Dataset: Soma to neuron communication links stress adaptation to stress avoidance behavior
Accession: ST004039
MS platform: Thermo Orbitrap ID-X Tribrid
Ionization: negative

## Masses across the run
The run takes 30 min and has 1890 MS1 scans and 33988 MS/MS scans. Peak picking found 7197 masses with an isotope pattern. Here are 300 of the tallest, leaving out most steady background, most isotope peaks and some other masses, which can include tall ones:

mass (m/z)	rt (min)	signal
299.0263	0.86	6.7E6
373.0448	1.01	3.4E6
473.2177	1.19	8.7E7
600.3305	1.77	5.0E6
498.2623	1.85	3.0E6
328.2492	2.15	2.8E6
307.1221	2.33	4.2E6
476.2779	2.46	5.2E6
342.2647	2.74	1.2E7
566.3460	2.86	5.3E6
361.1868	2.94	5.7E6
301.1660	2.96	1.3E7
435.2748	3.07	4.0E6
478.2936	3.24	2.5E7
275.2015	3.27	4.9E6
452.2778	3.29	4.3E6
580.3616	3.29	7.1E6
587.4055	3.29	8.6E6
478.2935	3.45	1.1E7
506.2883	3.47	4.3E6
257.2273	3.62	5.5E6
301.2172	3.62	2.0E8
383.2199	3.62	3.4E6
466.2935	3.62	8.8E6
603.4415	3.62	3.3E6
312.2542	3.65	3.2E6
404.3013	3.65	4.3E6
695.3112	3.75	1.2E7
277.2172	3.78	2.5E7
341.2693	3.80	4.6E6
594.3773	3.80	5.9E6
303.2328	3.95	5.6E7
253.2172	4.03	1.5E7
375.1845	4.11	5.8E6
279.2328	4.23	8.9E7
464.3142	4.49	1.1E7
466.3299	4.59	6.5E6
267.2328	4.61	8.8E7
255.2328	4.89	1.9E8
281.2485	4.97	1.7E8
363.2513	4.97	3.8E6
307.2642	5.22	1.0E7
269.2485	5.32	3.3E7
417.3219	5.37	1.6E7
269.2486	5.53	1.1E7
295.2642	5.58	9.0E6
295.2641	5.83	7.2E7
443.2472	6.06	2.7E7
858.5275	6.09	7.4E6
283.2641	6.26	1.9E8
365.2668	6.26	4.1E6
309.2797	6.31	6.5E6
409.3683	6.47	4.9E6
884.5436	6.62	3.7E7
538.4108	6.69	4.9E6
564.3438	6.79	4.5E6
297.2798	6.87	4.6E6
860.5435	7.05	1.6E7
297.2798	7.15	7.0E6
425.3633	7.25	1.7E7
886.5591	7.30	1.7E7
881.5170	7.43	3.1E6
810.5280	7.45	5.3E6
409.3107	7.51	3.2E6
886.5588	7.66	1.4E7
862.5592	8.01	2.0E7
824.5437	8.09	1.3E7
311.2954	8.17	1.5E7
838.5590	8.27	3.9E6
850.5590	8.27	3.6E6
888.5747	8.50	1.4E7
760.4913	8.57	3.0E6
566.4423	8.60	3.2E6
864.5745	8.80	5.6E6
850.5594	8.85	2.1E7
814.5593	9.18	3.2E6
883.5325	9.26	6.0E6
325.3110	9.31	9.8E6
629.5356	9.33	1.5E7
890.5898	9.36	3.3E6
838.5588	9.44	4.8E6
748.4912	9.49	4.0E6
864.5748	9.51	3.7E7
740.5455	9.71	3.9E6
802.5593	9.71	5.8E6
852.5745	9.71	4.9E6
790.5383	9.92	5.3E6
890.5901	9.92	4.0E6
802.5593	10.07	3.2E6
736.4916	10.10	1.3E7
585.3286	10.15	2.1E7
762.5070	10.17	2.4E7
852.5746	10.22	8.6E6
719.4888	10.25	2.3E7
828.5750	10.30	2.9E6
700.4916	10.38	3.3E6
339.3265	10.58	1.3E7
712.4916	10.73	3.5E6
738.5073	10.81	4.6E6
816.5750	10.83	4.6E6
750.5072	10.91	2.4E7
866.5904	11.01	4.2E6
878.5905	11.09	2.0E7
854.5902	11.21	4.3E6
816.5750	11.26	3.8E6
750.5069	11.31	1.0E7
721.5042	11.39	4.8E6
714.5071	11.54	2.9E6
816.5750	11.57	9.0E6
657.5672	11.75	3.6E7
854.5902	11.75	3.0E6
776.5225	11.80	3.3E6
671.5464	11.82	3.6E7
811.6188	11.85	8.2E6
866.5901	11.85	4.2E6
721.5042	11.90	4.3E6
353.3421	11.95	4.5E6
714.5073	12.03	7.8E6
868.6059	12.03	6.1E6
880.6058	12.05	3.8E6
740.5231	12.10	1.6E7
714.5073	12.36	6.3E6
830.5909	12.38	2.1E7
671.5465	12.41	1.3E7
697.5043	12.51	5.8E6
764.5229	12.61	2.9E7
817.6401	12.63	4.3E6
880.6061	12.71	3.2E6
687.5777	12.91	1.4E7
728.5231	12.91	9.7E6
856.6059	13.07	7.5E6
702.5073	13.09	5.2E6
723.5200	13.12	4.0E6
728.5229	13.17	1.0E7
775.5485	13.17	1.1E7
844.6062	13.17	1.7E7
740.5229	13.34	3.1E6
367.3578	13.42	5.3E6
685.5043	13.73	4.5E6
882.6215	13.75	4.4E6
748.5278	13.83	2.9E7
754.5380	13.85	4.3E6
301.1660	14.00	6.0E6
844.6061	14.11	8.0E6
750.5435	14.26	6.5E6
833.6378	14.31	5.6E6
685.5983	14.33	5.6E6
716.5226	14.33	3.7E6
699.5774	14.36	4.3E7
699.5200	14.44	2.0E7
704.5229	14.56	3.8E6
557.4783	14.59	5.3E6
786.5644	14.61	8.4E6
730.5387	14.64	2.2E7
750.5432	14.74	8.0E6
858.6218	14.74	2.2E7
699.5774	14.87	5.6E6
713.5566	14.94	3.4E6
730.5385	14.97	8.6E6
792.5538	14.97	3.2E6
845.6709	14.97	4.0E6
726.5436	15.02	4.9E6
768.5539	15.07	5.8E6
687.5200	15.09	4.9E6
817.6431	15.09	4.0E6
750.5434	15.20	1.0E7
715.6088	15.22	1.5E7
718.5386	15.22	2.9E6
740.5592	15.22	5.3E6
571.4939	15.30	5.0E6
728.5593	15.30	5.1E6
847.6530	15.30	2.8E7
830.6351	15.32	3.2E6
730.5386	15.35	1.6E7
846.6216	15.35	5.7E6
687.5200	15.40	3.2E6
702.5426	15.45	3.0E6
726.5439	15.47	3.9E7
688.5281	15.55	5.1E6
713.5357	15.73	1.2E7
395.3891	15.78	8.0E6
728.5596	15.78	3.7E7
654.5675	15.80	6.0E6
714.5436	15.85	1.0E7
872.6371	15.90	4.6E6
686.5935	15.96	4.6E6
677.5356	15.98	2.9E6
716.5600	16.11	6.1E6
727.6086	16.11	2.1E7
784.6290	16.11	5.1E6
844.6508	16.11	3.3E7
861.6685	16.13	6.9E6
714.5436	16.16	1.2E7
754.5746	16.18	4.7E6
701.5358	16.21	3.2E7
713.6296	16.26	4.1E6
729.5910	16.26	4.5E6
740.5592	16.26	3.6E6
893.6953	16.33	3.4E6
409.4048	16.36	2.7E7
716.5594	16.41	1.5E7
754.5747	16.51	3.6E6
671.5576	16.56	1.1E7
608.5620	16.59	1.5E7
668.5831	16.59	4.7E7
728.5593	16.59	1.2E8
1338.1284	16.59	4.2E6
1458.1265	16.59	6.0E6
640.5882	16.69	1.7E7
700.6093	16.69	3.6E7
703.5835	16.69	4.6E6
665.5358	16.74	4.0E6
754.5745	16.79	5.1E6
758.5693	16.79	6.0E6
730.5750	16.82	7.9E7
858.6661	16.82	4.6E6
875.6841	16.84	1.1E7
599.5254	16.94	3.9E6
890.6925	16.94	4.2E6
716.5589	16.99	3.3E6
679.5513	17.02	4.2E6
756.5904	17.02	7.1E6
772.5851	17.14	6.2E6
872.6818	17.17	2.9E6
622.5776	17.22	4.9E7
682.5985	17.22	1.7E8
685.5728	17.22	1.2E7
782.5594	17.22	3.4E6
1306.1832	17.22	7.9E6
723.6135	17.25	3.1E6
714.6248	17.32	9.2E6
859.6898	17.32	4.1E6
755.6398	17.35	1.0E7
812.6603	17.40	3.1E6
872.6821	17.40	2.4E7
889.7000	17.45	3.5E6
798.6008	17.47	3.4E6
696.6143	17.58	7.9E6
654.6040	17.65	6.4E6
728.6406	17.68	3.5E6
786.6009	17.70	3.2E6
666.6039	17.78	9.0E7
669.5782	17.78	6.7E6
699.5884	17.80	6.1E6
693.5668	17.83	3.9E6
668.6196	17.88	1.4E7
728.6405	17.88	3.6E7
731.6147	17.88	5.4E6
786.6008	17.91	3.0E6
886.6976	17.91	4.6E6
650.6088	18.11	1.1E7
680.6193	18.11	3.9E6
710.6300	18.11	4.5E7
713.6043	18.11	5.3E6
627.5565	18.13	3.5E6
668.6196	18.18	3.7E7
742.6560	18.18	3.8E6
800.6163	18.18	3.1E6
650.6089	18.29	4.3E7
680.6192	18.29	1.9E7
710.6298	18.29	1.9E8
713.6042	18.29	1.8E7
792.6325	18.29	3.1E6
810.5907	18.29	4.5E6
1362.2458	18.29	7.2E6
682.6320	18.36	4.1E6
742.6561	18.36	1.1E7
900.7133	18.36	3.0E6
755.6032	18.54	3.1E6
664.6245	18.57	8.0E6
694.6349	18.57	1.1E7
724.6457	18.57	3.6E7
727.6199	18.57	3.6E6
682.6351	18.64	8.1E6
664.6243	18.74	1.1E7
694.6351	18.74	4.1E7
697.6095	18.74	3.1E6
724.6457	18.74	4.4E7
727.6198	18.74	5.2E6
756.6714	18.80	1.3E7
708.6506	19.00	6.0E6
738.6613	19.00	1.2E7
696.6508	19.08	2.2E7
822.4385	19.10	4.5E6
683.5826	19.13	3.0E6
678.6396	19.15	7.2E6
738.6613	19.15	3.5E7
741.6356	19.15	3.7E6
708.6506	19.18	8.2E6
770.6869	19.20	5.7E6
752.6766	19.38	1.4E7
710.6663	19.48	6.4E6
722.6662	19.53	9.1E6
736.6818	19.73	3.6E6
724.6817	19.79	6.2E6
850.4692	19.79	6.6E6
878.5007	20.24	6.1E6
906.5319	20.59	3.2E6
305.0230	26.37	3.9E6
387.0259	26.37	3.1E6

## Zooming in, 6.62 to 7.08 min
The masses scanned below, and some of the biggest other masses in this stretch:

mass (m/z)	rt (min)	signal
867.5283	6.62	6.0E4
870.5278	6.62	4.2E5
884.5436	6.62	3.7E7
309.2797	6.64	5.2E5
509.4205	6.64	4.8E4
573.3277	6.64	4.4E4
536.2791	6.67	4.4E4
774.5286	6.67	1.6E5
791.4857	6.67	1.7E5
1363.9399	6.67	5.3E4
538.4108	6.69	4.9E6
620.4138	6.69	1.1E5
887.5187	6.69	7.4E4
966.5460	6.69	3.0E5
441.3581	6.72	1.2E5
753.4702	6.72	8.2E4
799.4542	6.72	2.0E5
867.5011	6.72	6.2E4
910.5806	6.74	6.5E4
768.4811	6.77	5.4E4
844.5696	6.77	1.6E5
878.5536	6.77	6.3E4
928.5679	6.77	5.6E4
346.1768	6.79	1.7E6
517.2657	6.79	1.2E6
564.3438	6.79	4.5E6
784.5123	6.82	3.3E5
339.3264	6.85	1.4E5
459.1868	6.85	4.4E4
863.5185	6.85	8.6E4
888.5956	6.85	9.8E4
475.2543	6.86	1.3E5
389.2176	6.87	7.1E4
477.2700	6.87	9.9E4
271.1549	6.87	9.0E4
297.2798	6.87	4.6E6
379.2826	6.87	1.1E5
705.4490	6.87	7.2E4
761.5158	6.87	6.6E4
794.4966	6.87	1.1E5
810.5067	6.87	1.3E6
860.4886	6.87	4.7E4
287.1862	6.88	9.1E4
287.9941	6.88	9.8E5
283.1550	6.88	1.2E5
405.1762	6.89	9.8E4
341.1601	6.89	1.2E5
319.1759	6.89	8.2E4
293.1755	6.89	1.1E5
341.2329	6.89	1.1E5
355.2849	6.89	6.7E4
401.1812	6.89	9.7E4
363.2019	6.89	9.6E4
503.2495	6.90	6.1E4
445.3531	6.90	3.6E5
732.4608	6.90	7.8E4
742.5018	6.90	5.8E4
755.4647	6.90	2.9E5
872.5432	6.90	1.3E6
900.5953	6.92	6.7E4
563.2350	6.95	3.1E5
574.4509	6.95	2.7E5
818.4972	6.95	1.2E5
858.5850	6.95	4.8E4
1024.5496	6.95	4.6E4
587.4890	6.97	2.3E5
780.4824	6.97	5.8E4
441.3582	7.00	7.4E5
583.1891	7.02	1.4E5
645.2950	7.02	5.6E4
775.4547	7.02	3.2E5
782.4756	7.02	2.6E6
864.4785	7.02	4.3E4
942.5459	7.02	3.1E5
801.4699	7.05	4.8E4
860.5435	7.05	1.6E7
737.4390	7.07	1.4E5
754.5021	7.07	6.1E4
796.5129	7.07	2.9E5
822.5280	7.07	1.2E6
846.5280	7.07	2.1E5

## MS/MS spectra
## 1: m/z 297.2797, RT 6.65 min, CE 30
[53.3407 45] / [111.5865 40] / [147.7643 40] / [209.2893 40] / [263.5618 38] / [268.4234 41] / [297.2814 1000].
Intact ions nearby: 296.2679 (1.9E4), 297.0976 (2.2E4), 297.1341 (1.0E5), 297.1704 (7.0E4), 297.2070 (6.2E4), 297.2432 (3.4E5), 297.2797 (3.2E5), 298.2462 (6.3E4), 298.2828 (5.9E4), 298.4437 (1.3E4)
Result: Ion formula probably C19H37O2-. A better scan would help confirm this. The spectrum may be mixed.

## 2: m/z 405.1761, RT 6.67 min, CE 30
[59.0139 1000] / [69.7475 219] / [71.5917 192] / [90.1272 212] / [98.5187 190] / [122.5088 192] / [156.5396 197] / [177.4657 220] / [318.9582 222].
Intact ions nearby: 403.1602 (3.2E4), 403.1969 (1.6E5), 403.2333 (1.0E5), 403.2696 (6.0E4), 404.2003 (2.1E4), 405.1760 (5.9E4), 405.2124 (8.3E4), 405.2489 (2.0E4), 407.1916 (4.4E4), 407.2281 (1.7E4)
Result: Ion formula probably C18H29O10-. Much of the strong signal is not assigned to this ion. The spectrum may be mixed.

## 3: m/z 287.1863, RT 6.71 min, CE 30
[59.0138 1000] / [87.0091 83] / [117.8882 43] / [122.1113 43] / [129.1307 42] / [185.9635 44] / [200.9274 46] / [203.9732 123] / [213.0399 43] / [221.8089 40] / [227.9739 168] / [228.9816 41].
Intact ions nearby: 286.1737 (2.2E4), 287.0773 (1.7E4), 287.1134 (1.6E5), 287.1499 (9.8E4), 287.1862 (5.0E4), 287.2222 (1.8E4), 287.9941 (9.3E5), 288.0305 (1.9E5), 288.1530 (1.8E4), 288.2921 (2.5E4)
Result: Ion formula probably C15H27O5-. Another ion of the same compound would help confirm this. The spectrum may be mixed.
Peak formulas, by exact mass: m/z 59.0138 C2H3O2-; m/z 87.0091 C3H3O3-

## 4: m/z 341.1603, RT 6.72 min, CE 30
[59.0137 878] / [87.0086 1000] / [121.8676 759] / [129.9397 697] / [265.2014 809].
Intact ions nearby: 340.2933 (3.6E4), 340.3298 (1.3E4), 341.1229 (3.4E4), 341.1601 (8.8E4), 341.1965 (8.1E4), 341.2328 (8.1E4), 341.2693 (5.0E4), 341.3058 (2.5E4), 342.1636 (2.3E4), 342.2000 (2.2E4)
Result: Ion formula probably C17H25O7-. The spectrum may be mixed.

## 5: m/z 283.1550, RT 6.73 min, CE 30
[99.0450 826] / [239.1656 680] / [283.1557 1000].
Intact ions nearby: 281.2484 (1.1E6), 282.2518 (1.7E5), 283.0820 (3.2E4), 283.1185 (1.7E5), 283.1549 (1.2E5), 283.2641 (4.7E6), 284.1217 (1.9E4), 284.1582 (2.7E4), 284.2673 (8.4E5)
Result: The ion is C15H23O5-. A better scan would help confirm this. The spectrum may be mixed.
Peak formulas, by exact mass: m/z 99.0450 C5H7O2-; m/z 239.1656 C14H23O3- (CO2 lost); m/z 283.1557 C15H23O5- (precursor)

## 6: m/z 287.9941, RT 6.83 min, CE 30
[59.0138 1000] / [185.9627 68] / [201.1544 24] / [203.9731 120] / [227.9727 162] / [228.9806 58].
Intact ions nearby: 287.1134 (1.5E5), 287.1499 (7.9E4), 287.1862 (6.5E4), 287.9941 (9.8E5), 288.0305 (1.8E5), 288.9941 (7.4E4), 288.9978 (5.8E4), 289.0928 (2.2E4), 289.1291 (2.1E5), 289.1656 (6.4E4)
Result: Losses from the precursor: C2H4O2 to 227.9727. Tentative formulas, best first: C8H8N3O5P2-, score 0.67. Top candidate: [M-H]- of C8H9N3O5P2. Assuming C8H8N3O5P2-: fragment formulas: 227.9727 C6H4N3O3P2-, 203.9731 C4H4N3O3P2-, 59.0138 C2H3O2-.

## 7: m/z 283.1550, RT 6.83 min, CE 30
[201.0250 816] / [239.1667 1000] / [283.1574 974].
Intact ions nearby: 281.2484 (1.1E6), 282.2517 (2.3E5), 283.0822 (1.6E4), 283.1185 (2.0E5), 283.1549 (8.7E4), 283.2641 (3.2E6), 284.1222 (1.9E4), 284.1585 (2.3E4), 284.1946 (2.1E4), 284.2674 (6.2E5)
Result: The ion is C15H23O5-. A better scan would help confirm this. The spectrum may be mixed.

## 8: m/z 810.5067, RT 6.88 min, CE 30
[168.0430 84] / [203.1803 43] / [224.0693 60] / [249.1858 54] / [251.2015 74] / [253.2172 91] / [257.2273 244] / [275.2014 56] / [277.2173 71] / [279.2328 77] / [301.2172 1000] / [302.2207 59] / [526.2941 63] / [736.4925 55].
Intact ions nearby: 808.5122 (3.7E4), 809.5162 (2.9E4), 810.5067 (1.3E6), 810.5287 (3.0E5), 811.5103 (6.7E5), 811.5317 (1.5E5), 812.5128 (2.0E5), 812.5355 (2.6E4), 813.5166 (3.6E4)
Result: C47H73NO8P-; most likely C47H74NO8P as [M-H]-. No structure assigned.
Peak formulas, by exact mass: m/z 168.0430 C4H11NO4P-; m/z 203.1803 C15H23-; m/z 224.0693 C7H15NO5P-; m/z 249.1858 C16H25O2-; m/z 251.2015 C16H27O2-; m/z 253.2172 C16H29O2-; m/z 257.2273 C19H29-; m/z 275.2014 C18H27O2-; m/z 277.2173 C18H29O2-; m/z 279.2328 C18H31O2-; m/z 301.2172 C20H29O2-; m/z 526.2941 C27H45NO7P-

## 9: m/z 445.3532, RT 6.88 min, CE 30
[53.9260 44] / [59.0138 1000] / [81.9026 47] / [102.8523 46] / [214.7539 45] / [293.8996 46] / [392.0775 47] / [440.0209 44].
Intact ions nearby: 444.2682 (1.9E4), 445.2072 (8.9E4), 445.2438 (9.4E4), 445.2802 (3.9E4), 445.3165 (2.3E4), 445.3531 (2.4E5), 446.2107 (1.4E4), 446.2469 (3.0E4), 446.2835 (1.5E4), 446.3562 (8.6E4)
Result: Ion formula probably C25H49O6-. A better scan would help confirm this. The spectrum may be mixed.
Peak formulas, by exact mass: m/z 59.0138 C2H3O2-

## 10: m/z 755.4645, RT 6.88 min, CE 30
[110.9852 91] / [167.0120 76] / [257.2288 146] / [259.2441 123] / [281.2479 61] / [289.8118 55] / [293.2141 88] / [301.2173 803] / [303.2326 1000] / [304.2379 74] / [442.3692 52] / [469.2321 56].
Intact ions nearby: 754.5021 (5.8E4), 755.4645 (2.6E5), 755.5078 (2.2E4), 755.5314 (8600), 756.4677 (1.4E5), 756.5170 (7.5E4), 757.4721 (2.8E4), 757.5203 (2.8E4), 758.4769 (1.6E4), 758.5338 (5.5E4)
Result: C44H68O8P-; most likely C44H69O8P as [M-H]-. No structure assigned.
Peak formulas, by exact mass: m/z 110.9852 CH4O4P-; m/z 167.0120 C4H8O5P-; m/z 281.2479 C18H33O2-; m/z 301.2173 C20H29O2-; m/z 303.2326 C20H31O2-
Candidates for C44H69O8P [M-H]-, with the chance of each: CCC=CCC=CCC=CCC=CCC=CCCCC(=O)OC(COC(=O)CCCC=CCC=CCC=CCC=CCCCCC)COP(=O)(O)OC (in silico) (0.15); none of these (0.85)

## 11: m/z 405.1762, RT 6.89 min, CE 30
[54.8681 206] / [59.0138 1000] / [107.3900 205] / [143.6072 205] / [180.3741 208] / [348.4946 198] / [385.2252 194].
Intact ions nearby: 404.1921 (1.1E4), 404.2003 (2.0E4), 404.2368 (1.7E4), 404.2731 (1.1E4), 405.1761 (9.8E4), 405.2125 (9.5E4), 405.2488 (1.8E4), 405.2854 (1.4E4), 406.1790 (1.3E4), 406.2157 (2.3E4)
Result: Ion formula probably C18H29O10-. A better scan would help confirm this. Much of the strong signal is not assigned to this ion. The spectrum may be mixed.

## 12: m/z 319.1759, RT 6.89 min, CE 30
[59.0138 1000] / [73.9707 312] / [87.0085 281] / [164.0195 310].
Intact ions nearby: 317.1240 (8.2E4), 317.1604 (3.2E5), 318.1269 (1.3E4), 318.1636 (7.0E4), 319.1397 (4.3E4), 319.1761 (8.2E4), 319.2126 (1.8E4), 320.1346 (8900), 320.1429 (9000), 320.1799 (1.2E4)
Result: The ion is C15H27O7-.
Peak formulas, by exact mass: m/z 59.0138 C2H3O2-; m/z 87.0085 C3H3O3-

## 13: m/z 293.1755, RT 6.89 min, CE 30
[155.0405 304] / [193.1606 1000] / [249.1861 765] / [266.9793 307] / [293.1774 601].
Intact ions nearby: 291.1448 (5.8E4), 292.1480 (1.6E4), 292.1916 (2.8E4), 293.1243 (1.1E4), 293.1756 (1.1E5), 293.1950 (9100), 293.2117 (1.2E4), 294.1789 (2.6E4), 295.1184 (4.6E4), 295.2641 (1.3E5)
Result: C17H25O4-; most likely C17H26O4 as [M-H]-. No structure assigned.
Peak formulas, by exact mass: m/z 193.1606 C13H21O-; m/z 249.1861 C16H25O2- (CO2 lost); m/z 293.1774 C17H25O4- (precursor)

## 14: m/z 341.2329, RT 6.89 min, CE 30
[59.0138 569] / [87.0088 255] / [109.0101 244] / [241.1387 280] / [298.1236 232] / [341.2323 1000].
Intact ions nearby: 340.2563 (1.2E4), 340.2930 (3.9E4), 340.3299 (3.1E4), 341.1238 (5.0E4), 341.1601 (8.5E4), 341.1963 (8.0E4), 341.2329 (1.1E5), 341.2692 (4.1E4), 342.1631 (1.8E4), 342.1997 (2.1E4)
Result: Ion formula probably C19H33O5-. Possibly formed in the source. The spectrum may be mixed.
Peak formulas, by exact mass: m/z 59.0138 C2H3O2-; m/z 87.0088 C3H3O3-; m/z 341.2323 C19H33O5- (precursor)

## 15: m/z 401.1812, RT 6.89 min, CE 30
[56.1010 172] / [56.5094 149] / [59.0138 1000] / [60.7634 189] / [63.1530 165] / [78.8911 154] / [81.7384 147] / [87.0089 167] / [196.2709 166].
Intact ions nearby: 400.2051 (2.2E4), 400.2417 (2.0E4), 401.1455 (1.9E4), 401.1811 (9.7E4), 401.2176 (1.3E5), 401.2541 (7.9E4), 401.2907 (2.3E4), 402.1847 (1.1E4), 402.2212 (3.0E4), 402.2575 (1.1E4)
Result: The ion is C19H29O9-. The spectrum may be mixed.
Peak formulas, by exact mass: m/z 59.0138 C2H3O2-; m/z 87.0089 C3H3O3-

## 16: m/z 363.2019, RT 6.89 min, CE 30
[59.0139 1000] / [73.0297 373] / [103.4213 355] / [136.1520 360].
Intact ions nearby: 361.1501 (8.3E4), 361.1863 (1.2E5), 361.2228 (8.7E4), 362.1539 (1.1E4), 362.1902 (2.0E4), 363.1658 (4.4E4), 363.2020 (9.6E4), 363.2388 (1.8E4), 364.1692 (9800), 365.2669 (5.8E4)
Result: The ion is C17H31O8-.
Peak formulas, by exact mass: m/z 59.0139 C2H3O2-; m/z 73.0297 C3H5O2-

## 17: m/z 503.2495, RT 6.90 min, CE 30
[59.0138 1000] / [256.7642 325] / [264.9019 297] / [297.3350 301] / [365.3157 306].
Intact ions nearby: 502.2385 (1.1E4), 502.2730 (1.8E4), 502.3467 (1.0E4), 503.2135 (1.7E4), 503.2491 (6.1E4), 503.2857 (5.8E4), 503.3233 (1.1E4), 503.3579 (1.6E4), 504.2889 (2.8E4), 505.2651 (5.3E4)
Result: Ion formula probably C24H39O11-. Another ion of the same compound would help confirm this. The spectrum may be mixed.

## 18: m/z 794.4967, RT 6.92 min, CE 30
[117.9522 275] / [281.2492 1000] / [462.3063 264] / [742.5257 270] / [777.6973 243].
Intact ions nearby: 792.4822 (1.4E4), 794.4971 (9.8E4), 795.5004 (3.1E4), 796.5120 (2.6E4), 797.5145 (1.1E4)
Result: Ion formula probably C43H73NO10P-. A better scan would help confirm this.

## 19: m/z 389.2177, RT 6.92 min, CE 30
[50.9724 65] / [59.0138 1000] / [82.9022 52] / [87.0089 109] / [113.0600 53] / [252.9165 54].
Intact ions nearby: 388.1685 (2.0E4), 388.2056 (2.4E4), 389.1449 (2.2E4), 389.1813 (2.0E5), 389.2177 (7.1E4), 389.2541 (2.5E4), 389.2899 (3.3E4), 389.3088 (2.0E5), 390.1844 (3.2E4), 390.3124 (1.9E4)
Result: The ion is C19H33O8-.
Peak formulas, by exact mass: m/z 59.0138 C2H3O2-; m/z 87.0089 C3H3O3-; m/z 113.0600 C6H9O2-

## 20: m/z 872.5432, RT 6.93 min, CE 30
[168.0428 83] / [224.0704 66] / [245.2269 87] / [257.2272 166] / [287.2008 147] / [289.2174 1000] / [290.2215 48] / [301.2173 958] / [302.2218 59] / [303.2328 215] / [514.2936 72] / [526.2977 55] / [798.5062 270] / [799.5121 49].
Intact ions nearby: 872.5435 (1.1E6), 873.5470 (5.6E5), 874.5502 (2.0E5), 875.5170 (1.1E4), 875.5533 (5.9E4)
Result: [M+CH3COO]- of PC 19:4_20:5, C47H76NO8P (rule-based lipid annotation). Double-bond positions are not determined.
Peak formulas, by exact mass: m/z 168.0428 C4H11NO4P-; m/z 245.2269 C18H29-; m/z 257.2272 C19H29-; m/z 287.2008 C19H27O2-; m/z 289.2174 C19H29O2-; m/z 301.2173 C20H29O2-; m/z 303.2328 C20H31O2-; m/z 514.2936 C26H45NO7P-; m/z 798.5062 C46H73NO8P- (C3H6O2 lost)

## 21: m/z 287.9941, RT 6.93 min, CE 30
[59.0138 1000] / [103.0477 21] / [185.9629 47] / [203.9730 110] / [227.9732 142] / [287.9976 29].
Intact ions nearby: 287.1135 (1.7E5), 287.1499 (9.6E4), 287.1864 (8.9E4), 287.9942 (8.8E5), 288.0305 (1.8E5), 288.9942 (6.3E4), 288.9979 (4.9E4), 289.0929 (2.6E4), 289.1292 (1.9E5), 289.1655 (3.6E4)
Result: Losses from the precursor: C2H4O2 to 227.9732. Tentative formulas, best first: C8H8N3O5P2-, score 0.59; C6H11NO8PS-, score 0.22. Top candidate: [M-H]- of C8H9N3O5P2. Assuming C8H8N3O5P2-: assigned product ions: 227.9732 C6H4N3O3P2-, 203.9730 C4H4N3O3P2-, 59.0138 C2H3O2-.

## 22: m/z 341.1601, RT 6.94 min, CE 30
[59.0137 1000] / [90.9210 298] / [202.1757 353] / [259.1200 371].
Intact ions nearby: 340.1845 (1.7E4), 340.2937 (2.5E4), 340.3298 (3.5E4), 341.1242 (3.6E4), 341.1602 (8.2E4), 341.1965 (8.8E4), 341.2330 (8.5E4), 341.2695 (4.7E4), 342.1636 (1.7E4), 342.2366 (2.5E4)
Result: The ion is C17H25O7-. The spectrum may be mixed.

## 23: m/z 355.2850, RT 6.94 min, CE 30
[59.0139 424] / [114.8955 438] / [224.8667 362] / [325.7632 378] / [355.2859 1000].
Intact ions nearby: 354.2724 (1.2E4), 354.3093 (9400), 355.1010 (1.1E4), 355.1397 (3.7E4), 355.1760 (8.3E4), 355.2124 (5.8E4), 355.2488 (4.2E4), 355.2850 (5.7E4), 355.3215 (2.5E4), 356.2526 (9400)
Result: Ion formula probably C21H39O4-. The spectrum may be mixed.

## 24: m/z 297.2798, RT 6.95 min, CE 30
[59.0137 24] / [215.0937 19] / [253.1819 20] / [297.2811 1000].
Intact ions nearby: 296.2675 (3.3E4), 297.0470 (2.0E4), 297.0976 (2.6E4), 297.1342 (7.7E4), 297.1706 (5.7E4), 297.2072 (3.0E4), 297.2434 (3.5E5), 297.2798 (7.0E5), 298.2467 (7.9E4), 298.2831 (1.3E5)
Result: Ion formula probably C19H37O2-. A better scan would help confirm this.

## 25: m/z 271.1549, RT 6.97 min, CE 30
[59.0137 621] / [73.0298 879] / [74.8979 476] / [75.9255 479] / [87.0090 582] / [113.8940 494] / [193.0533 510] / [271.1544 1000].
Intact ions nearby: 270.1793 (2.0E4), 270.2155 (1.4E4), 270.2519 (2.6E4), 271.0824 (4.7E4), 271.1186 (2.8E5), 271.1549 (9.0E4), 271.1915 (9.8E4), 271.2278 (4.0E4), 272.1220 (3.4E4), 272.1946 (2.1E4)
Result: Ion formula probably C14H23O5-. The spectrum may be mixed.
Peak formulas, by exact mass: m/z 59.0137 C2H3O2-; m/z 73.0298 C3H5O2-; m/z 87.0090 C3H3O3-; m/z 271.1544 C14H23O5- (precursor)

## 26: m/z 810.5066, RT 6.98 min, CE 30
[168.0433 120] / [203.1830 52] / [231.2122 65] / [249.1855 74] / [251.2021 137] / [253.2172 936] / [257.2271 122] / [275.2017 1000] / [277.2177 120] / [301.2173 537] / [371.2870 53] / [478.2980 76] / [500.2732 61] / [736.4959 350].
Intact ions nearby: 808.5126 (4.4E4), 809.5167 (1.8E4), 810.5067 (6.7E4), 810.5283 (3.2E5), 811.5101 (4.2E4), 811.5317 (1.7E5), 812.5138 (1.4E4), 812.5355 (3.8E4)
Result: C47H73NO8P-; most likely C47H74NO8P as [M-H]-. No structure assigned.
Peak formulas, by exact mass: m/z 168.0433 C4H11NO4P-; m/z 231.2122 C17H27-; m/z 249.1855 C16H25O2-; m/z 251.2021 C16H27O2-; m/z 253.2172 C16H29O2-; m/z 257.2271 C19H29-; m/z 275.2017 C18H27O2-; m/z 277.2177 C18H29O2-; m/z 301.2173 C20H29O2-

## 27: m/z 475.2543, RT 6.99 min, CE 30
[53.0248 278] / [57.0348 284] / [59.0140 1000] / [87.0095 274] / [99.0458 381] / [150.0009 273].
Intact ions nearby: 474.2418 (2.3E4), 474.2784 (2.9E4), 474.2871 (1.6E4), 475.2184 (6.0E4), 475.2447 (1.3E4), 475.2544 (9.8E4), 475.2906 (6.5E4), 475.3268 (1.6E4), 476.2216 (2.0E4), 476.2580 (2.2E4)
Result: The ion is C23H39O10-.
Peak formulas, by exact mass: m/z 57.0348 C3H5O-; m/z 59.0140 C2H3O2-; m/z 87.0095 C3H3O3-; m/z 99.0458 C5H7O2-

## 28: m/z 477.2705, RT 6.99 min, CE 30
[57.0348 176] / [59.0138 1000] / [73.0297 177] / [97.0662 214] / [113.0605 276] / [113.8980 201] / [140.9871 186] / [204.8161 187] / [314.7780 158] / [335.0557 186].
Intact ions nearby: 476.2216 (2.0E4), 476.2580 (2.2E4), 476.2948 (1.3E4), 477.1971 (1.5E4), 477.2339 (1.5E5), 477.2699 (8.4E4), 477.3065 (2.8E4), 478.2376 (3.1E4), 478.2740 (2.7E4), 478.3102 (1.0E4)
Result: Ion formula probably C23H41O10-. A better scan would help confirm this. The spectrum may be mixed.
Peak formulas, by exact mass: m/z 57.0348 C3H5O-; m/z 59.0138 C2H3O2-; m/z 73.0297 C3H5O2-; m/z 97.0662 C6H9O-; m/z 113.0605 C6H9O2-

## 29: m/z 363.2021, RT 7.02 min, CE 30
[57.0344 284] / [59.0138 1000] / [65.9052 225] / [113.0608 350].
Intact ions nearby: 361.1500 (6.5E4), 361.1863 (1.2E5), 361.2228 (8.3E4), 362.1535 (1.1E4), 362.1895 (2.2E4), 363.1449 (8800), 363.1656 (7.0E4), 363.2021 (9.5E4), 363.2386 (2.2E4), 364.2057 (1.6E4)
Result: Ion formula probably C17H31O8-. The spectrum may be mixed.
Peak formulas, by exact mass: m/z 57.0344 C3H5O-; m/z 59.0138 C2H3O2-; m/z 113.0608 C6H9O2-

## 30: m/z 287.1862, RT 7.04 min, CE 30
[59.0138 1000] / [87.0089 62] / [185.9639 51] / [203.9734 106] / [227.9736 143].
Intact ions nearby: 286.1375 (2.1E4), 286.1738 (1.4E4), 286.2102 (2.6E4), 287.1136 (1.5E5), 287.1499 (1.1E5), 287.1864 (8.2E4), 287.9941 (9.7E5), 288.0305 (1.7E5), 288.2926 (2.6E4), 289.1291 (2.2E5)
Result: The ion is C15H27O5-. Another ion of the same compound would help confirm this.
Peak formulas, by exact mass: m/z 59.0138 C2H3O2-; m/z 87.0089 C3H3O3-

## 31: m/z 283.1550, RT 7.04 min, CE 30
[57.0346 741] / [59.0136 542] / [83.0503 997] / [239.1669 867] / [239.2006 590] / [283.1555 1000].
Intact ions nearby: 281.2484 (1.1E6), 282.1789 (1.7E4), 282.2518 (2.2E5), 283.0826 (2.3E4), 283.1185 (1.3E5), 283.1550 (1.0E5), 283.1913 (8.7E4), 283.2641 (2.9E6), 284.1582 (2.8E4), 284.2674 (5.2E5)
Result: The ion is C15H23O5-.
Peak formulas, by exact mass: m/z 57.0346 C3H5O-; m/z 59.0136 C2H3O2-; m/z 83.0503 C5H7O-; m/z 283.1555 C15H23O5- (precursor)

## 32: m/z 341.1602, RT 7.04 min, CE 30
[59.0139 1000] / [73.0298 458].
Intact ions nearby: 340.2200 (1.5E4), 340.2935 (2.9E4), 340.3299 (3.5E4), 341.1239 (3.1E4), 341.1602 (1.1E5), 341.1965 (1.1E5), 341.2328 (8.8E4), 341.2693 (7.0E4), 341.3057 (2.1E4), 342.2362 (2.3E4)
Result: The ion is C17H25O7-.
Peak formulas, by exact mass: m/z 59.0139 C2H3O2-; m/z 73.0298 C3H5O2-

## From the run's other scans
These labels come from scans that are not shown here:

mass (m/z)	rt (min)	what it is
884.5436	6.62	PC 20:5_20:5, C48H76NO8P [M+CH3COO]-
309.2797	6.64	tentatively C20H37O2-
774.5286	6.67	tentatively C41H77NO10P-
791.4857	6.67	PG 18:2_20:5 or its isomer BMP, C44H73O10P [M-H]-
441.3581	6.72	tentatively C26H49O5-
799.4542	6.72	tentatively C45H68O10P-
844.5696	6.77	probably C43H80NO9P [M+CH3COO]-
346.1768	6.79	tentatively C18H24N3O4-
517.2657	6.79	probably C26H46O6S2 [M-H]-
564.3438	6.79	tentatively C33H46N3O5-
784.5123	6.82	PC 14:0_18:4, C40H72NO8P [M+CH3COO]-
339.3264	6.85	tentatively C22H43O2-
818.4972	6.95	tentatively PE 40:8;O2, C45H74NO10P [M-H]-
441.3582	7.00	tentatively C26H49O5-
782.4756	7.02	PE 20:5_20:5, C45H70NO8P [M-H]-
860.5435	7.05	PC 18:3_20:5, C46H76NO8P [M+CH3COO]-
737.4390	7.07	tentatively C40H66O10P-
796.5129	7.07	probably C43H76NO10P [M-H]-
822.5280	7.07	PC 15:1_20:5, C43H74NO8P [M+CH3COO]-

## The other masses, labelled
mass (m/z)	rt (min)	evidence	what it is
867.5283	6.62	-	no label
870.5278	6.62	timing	probably [M+HCOO]- of the molecule that gives 884.5436 (PC 20:5_20:5)
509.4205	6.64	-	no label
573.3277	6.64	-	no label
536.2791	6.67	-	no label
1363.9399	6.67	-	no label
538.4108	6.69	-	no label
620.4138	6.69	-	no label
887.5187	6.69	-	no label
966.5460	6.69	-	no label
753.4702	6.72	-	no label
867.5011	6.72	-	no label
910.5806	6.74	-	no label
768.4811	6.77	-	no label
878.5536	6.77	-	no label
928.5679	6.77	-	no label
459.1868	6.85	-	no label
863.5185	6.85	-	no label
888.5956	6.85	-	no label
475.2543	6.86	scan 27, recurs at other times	C23H39O10- (perhaps background, or a peak's tail)
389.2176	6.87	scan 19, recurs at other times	C19H33O8- (perhaps background, or a peak's tail)
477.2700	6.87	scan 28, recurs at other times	tentatively C23H41O10- (the spectrum may be mixed) (perhaps background, or a peak's tail)
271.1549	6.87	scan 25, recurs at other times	tentatively C14H23O5- (the spectrum may be mixed) (perhaps background, or a peak's tail)
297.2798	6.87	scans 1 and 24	tentatively C19H37O2- (the spectrum may be mixed)
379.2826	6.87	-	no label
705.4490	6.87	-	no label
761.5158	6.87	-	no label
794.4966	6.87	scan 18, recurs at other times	tentatively C43H73NO10P- (perhaps background, or a peak's tail)
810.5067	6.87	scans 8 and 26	probably C47H74NO8P [M-H]-
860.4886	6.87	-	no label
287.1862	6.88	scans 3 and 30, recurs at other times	tentatively C15H27O5- (the spectrum may be mixed) (perhaps background, or a peak's tail)
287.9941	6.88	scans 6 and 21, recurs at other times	no label (perhaps background, or a peak's tail)
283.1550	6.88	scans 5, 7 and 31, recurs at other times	probably C15H23O5- (the spectrum may be mixed) (perhaps background, or a peak's tail)
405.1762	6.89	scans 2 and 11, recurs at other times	tentatively C18H29O10- (the spectrum may be mixed) (perhaps background, or a peak's tail)
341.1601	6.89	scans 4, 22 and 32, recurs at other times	tentatively C17H25O7- (the spectrum may be mixed) (perhaps background, or a peak's tail)
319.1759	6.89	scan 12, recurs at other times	C15H27O7- (perhaps background, or a peak's tail)
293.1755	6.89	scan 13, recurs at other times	probably C17H26O4 [M-H]- (perhaps background, or a peak's tail)
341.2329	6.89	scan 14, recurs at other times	tentatively C19H33O5- (the spectrum may be mixed) (perhaps background, or a peak's tail)
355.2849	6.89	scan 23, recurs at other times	tentatively C21H39O4- (the spectrum may be mixed) (perhaps background, or a peak's tail)
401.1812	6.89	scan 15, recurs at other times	C19H29O9- (the spectrum may be mixed) (perhaps background, or a peak's tail)
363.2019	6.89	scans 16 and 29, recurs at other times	C17H31O8- (perhaps background, or a peak's tail)
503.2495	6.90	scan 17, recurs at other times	tentatively C24H39O11- (the spectrum may be mixed) (perhaps background, or a peak's tail)
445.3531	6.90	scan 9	tentatively C25H49O6- (the spectrum may be mixed)
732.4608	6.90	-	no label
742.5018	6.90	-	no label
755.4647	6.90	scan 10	probably C44H69O8P [M-H]-
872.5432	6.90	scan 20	PC 19:4_20:5, C47H76NO8P [M+CH3COO]-
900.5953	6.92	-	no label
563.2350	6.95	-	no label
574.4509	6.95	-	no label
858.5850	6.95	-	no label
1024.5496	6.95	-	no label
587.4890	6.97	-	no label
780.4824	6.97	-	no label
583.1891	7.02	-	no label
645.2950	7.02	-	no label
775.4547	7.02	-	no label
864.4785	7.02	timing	probably [M-H+CH3COONa]- of the molecule that gives 782.4756 (PE 20:5_20:5)
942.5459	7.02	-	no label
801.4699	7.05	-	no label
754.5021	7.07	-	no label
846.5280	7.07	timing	probably [M+HCOO]- of the molecule that gives 860.5435 (PC 18:3_20:5)

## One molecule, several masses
- At 6.62 min, 2 masses probably come from one molecule, PC 20:5_20:5 (C48H76NO8P): 884.5436 [M+CH3COO]- and 870.5278 [M+HCOO]-.
- At 7.02 min, 2 masses probably come from one molecule, PE 20:5_20:5 (C45H70NO8P): 782.4756 [M-H]- and 864.4785 [M-H+CH3COONa]-.
- At 7.05 min, 2 masses probably come from one molecule, PC 18:3_20:5 (C46H76NO8P): 860.5435 [M+CH3COO]- and 846.5280 [M+HCOO]-.